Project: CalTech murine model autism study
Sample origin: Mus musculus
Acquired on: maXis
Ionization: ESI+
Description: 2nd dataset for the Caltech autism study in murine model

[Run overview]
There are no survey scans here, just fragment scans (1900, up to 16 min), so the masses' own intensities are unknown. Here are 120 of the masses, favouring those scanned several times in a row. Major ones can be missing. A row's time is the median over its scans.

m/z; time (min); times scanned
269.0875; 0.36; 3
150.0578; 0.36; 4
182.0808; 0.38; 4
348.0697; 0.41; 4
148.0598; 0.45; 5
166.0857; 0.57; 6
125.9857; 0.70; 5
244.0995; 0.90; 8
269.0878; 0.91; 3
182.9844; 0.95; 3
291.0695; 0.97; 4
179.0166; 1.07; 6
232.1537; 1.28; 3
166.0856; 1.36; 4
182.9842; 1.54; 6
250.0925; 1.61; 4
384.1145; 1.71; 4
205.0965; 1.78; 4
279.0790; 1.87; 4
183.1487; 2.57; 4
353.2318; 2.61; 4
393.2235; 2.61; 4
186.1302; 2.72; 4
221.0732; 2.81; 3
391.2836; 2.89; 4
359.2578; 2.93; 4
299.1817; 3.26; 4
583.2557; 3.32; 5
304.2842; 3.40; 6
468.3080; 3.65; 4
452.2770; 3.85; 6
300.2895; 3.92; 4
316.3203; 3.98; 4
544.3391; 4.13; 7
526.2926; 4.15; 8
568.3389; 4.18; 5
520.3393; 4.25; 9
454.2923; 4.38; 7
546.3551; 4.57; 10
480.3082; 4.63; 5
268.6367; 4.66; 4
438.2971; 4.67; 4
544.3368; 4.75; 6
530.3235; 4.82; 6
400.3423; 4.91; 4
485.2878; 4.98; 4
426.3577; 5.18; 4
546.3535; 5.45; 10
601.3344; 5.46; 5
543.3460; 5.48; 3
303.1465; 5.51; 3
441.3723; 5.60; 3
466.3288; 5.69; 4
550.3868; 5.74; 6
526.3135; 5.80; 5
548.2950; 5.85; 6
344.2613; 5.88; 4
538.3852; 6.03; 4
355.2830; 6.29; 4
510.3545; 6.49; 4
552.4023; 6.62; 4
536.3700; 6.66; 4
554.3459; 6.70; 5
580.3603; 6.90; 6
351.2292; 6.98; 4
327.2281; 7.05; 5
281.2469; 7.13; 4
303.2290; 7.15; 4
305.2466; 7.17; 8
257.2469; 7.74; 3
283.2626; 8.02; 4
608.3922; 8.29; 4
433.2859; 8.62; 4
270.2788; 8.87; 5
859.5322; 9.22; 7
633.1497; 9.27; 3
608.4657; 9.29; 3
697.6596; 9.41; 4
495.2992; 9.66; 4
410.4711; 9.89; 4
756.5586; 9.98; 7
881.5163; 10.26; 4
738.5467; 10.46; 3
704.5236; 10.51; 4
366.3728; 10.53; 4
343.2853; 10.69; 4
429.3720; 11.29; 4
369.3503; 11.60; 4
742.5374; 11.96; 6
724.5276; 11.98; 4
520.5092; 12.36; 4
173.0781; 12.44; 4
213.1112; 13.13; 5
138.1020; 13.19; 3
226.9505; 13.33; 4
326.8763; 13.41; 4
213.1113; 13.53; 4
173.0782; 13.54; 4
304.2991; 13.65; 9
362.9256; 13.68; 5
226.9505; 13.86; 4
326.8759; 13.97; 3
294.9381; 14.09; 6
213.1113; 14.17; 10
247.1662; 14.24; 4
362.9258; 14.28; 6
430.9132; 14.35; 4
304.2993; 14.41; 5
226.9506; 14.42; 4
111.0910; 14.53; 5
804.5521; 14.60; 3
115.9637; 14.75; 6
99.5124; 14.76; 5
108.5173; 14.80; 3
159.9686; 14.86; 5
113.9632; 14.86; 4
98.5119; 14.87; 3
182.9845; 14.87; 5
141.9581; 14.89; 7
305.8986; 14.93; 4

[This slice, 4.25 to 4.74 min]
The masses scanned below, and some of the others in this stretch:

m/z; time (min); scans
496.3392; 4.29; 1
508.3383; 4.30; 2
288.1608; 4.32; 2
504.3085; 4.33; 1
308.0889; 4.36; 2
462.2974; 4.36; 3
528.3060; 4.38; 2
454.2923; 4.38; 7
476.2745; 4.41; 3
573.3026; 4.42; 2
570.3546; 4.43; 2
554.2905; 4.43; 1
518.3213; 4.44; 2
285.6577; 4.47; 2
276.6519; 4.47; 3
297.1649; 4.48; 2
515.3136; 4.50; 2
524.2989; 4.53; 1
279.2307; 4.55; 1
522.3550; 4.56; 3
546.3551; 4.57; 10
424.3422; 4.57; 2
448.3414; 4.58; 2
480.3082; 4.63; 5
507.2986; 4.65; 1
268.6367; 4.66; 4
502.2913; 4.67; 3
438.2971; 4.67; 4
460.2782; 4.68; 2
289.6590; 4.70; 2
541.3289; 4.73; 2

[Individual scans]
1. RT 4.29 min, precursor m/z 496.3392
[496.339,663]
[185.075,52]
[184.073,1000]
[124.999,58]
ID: Composition C24H51NO7P+; not identified further.
Peak formulas, by exact mass: m/z 124.999 C2H6O4P+; m/z 184.073 C5H15NO4P+; m/z 496.339 C24H51NO7P+ (precursor)

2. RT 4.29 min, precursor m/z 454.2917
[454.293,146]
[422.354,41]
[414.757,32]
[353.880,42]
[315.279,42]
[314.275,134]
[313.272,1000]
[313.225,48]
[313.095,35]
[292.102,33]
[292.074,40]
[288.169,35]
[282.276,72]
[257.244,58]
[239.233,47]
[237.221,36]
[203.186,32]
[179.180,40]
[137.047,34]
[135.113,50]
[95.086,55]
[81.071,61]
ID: lysophosphatidylethanolamine; LPE 16:0; C21H44NO7P; [M+H]+.
Peak formulas, by exact mass: m/z 81.071 C6H9+; m/z 95.086 C7H11+; m/z 179.180 C13H23+; m/z 282.276 C18H36NO+ (C3H9O6P lost); m/z 313.272 C19H37O3+ (C2H8NO4P lost); m/z 454.293 C21H45NO7P+ (precursor)

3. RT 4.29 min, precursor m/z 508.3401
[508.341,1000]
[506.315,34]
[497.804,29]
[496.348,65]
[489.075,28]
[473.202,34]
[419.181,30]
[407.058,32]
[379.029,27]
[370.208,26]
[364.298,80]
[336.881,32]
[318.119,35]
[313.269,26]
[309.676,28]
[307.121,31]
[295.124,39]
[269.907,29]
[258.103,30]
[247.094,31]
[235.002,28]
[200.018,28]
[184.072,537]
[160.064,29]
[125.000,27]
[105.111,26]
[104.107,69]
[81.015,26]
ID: A weak lead: LPC 17:1, C25H50NO7P, [M+H]+.
Peak formulas, by exact mass: m/z 104.107 C5H14NO+; m/z 125.000 C2H6O4P+; m/z 184.072 C5H15NO4P+; m/z 247.094 C7H20O7P+; m/z 364.298 C19H43NO3P+ (C6H8O4 lost); m/z 508.341 C25H51NO7P+ (precursor)

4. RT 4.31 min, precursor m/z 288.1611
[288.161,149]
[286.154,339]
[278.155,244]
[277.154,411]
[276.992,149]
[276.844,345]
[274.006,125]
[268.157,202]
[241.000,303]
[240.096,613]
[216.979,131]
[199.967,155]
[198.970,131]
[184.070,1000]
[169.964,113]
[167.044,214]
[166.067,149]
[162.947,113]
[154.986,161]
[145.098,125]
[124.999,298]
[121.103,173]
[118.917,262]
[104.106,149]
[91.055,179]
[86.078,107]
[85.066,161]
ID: Small ions: 104.106 C5H14NO+, 91.055 C7H7+, 85.066 C5H9O+.

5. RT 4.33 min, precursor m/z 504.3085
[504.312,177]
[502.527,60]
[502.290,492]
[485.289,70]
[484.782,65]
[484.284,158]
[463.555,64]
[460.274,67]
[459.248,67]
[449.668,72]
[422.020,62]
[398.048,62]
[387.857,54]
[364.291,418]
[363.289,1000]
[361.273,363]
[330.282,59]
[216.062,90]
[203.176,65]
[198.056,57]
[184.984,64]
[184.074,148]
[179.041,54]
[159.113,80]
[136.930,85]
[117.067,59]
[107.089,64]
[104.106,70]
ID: Composition C25H47NO7P+; not identified further.
Peak formulas, by exact mass: m/z 104.106 C5H14NO+; m/z 184.074 C5H15NO4P+; m/z 184.984 C3H6O7P+; m/z 198.056 C12H8NO2+; m/z 216.062 C5H15NO6P+; m/z 361.273 C23H37O3+; m/z 363.289 C23H39O3+ (C2H8NO4P lost); m/z 459.248 C23H40O7P+ (C2H7N lost); m/z 504.312 C25H47NO7P+ (precursor)

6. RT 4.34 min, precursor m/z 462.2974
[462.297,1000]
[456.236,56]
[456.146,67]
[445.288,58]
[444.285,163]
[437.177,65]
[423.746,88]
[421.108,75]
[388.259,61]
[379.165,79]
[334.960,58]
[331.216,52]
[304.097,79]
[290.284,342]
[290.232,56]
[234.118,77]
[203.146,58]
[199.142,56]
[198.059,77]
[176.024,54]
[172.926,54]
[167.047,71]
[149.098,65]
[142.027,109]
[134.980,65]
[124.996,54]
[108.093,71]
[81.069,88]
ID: Neutral losses: H2O to 444.285. Ranked ion formulas (unconfirmed): C23H45NO6P+ 0.74. Top candidate: [M+H]+ of C23H44NO6P. Assuming C23H45NO6P+: assigned ions: 444.285 C23H43NO5P+, 388.259 C20H39NO4P+, 290.284 C20H36N+, 167.047 C5H12O4P+, 142.027 C2H9NO4P+, 81.069 C6H9+.

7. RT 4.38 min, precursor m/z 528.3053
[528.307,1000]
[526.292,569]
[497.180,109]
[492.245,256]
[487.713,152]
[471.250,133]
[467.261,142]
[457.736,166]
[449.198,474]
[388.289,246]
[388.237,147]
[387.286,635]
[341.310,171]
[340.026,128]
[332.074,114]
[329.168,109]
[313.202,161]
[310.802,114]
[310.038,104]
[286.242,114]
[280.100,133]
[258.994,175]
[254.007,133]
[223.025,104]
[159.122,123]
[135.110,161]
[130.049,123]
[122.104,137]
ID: [M+H]+ of LPE 22:5, C27H46NO7P (rule-based lipid annotation). The chain is known only by its carbons and double bonds.
Peak formulas, by exact mass: m/z 130.049 C5H8NO3+; m/z 387.286 C25H39O3+ (C2H8NO4P lost); m/z 471.250 C24H40O7P+ (C3H7N lost); m/z 528.307 C27H47NO7P+ (precursor)

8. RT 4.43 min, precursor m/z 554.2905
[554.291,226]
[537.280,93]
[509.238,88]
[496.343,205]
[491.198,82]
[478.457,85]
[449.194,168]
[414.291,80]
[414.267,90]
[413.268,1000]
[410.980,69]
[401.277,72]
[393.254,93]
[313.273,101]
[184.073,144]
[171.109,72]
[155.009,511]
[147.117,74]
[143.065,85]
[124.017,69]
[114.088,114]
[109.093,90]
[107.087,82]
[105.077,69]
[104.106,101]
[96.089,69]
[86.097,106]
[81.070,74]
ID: Small ions: 147.117 C11H15+, 104.106 C5H14NO+, 86.097 C5H12N+, 81.070 C6H9+.

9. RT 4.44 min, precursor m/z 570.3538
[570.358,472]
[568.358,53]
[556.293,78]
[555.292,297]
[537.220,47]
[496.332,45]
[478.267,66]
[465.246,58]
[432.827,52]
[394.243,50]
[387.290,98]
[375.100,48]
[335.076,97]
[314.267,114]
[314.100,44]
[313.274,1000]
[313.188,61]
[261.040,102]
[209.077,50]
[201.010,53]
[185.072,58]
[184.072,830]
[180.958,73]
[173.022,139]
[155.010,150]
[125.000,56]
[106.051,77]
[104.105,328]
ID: Fragments are those of a lysophosphatidylcholine. Mass fits LPC 22:5, C30H52NO7P, as [M+H]+.
Peak formulas, by exact mass: m/z 125.000 C2H6O4P+; m/z 155.010 C3H8O5P+; m/z 184.072 C5H15NO4P+; m/z 313.274 C19H37O3+; m/z 314.267 C18H36NO3+; m/z 387.290 C25H39O3+ (C5H14NO4P lost); m/z 570.358 C30H53NO7P+ (precursor)

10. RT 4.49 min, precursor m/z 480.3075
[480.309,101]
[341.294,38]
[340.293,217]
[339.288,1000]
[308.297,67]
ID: Level 3: LPE 18:1 | C23H46NO7P | [M+H]+. Double-bond position and branching are not determined.
Peak formulas, by exact mass: m/z 339.288 C21H39O3+ (C2H8NO4P lost); m/z 480.309 C23H47NO7P+ (precursor)

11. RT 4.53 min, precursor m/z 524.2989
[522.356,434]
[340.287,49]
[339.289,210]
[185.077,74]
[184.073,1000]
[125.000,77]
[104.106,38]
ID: [M+H]+ of LPS 18:1, C24H46NO9P.
Peak formulas, by exact mass: m/z 125.000 C2H6O4P+; m/z 184.073 C5H15NO4P+; m/z 339.289 C21H39O3+ (C3H8NO6P lost)

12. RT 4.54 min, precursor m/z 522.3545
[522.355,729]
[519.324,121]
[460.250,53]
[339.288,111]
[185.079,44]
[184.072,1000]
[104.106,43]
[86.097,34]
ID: Fragments are those of a lysophosphatidylcholine. Mass fits LPC 18:1, C26H52NO7P, as [M+H]+.
Peak formulas, by exact mass: m/z 104.106 C5H14NO+; m/z 184.072 C5H15NO4P+; m/z 185.079 C9H13O4+; m/z 339.288 C21H39O3+ (C5H14NO4P lost); m/z 522.355 C26H53NO7P+ (precursor)

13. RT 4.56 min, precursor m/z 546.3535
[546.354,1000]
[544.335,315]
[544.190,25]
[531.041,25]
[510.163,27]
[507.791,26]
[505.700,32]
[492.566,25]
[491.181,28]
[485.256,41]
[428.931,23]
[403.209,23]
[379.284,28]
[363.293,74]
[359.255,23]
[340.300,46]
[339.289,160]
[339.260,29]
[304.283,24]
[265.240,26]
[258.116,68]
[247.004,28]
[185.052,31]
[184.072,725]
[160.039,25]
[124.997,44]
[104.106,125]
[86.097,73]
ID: [M+H]+ of LPC 20:3, C28H52NO7P (rule-based lipid annotation). Double-bond position and branching are not determined.
Peak formulas, by exact mass: m/z 86.097 C5H12N+; m/z 104.106 C5H14NO+; m/z 184.072 C5H15NO4P+; m/z 339.289 C21H39O3+; m/z 363.293 C26H37N+•; m/z 546.354 C28H53NO7P+ (precursor)

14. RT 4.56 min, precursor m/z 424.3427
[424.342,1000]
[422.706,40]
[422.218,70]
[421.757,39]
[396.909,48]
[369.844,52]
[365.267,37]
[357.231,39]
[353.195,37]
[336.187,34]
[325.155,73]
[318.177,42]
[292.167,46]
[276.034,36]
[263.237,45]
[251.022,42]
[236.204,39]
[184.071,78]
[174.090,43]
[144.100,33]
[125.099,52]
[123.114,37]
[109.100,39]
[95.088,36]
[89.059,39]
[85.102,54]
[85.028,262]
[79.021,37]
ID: acylcarnitine; CAR 18:2; C25H45NO4; [M+H]+. Double-bond position and branching are not determined.
Peak formulas, by exact mass: m/z 85.028 C4H5O2+; m/z 85.102 C6H13+; m/z 109.100 C8H13+; m/z 174.090 C11H12NO+; m/z 263.237 C18H31O+ (C7H15NO3 lost); m/z 365.267 C22H37O4+ (C3H9N lost); m/z 424.342 C25H46NO4+ (precursor)

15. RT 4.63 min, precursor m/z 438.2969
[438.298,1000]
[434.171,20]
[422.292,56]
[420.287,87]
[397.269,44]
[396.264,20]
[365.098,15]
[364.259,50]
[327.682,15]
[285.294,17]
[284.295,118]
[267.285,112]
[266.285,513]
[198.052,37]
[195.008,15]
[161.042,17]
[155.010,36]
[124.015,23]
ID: Tentative: LPE O-16:1 (C21H44NO6P, [M+H]+).
Peak formulas, by exact mass: m/z 124.015 C2H7NO3P+; m/z 155.010 C3H8O5P+; m/z 198.052 C5H13NO5P+; m/z 266.285 C18H36N+ (C3H9O6P lost); m/z 284.295 C18H38NO+ (C3H7O5P lost); m/z 364.259 C18H39NO4P+ (C3H6O2 lost); m/z 420.287 C21H43NO5P+ (H2O lost); m/z 438.298 C21H45NO6P+ (precursor)

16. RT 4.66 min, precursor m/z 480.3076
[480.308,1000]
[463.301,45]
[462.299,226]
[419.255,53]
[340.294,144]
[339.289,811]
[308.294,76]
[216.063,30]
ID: Level 3: LPE 18:1 | C23H46NO7P | [M+H]+. Double-bond position and branching are not determined.
Peak formulas, by exact mass: m/z 308.294 C20H38NO+ (C3H9O6P lost); m/z 339.289 C21H39O3+ (C2H8NO4P lost); m/z 419.255 C21H40O6P+ (C2H7NO lost); m/z 462.299 C23H45NO6P+ (H2O lost); m/z 480.308 C23H47NO7P+ (precursor)

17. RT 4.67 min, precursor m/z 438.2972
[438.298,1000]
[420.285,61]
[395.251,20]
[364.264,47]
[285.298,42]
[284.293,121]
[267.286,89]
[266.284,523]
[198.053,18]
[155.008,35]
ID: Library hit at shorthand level: LPE O-16:1 | C21H44NO6P | [M+H]+. The chain is known only by its carbons and double bonds.
Peak formulas, by exact mass: m/z 198.053 C5H13NO5P+; m/z 266.284 C18H36N+ (C3H9O6P lost); m/z 284.293 C18H38NO+ (C3H7O5P lost); m/z 420.285 C21H43NO5P+ (H2O lost); m/z 438.298 C21H45NO6P+ (precursor)

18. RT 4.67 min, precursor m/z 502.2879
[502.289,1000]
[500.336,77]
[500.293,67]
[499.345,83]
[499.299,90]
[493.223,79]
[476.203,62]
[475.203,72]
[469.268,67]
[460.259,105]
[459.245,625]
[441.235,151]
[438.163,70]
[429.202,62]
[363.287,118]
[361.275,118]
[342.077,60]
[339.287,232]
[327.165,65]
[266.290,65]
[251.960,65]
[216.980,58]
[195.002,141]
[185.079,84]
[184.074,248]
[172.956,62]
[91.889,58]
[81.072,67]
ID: Comes out with scan 10, and together they fit one molecule, C23H46NO7P, as [M+H]+ there and [M+Na]+ here. That would make the ion C23H46NNaO7P+.
Peak formulas, by exact mass: m/z 195.002 C3H9NaO6P+; m/z 363.287 C21H40NaO3+ (C2H6NO4P lost); m/z 429.202 C19H35NaO7P+ (C4H11N lost); m/z 441.235 C21H39NaO6P+ (C2H7NO lost); m/z 459.245 C21H41NaO7P+ (C2H5N lost); m/z 502.289 C23H46NNaO7P+ (precursor)

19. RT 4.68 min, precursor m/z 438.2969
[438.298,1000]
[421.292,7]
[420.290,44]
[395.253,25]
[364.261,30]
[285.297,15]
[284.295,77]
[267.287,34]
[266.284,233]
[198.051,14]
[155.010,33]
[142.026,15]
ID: Level 3: C21H44NO6P | [M+H]+ | LPE O-16:1 or isomer. Double-bond position and branching are not determined.
Peak formulas, by exact mass: m/z 142.026 C2H9NO4P+; m/z 155.010 C3H8O5P+; m/z 198.051 C5H13NO5P+; m/z 266.284 C18H36N+ (C3H9O6P lost); m/z 284.295 C18H38NO+ (C3H7O5P lost); m/z 364.261 C18H39NO4P+ (C3H6O2 lost); m/z 438.298 C21H45NO6P+ (precursor)

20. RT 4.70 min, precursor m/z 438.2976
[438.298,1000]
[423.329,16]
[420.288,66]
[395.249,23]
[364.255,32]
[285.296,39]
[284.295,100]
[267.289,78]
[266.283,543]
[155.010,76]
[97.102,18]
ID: Ion C21H45NO6P+, likely [M+H]+ of C21H44NO6P; structure open.
Peak formulas, by exact mass: m/z 155.010 C3H8O5P+; m/z 266.283 C18H36N+ (C3H9O6P lost); m/z 284.295 C18H38NO+ (C3H7O5P lost); m/z 420.288 C21H43NO5P+ (H2O lost); m/z 438.298 C21H45NO6P+ (precursor)

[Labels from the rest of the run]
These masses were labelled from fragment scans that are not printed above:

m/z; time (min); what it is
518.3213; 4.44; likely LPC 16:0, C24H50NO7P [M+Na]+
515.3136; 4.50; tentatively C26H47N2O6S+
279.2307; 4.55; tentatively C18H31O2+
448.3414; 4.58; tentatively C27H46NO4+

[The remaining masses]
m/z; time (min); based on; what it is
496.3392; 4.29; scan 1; C24H51NO7P+
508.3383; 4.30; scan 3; tentatively LPC 17:1, C25H50NO7P [M+H]+
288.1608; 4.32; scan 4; not assigned
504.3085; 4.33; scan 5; C25H47NO7P+
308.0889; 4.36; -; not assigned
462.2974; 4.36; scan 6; not assigned
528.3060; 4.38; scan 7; LPE 22:5, C27H46NO7P [M+H]+
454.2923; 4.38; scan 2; LPE 16:0, C21H44NO7P [M+H]+
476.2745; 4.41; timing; probably [M+Na]+ of the molecule that gives 454.2923 (LPE 16:0)
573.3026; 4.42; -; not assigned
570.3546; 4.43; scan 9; LPC 22:5, C30H52NO7P [M+H]+
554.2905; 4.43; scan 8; not assigned
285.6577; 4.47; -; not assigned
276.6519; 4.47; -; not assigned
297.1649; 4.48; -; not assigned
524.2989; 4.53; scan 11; LPS 18:1, C24H46NO9P [M+H]+
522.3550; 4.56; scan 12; LPC 18:1, C26H52NO7P [M+H]+
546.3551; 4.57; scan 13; LPC 20:3, C28H52NO7P [M+H]+
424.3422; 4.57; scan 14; CAR 18:2, C25H45NO4 [M+H]+
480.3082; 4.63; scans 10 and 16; LPE 18:1, C23H46NO7P [M+H]+
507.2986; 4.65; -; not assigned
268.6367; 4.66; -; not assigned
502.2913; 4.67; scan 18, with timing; probably [M+Na]+ of the molecule that gives 480.3082 (LPE 18:1)
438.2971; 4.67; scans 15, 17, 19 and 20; putatively LPE O-16:1, C21H44NO6P [M+H]+
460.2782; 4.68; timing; probably [M+Na]+ of the molecule that gives 438.2971 (putatively LPE O-16:1)
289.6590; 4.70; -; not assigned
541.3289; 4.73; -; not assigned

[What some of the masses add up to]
- At 4.38 min, 2 masses probably come from one molecule, LPE 16:0 (C21H44NO7P): 454.2923 [M+H]+ and 476.2745 [M+Na]+.
- At 4.63 min, 2 masses probably come from one molecule, LPE 18:1 (C23H46NO7P): 480.3082 [M+H]+ and 502.2913 [M+Na]+.
- At 4.67 min, 2 masses probably come from one molecule, putatively LPE O-16:1 (C21H44NO6P): 438.2971 [M+H]+ and 460.2782 [M+Na]+.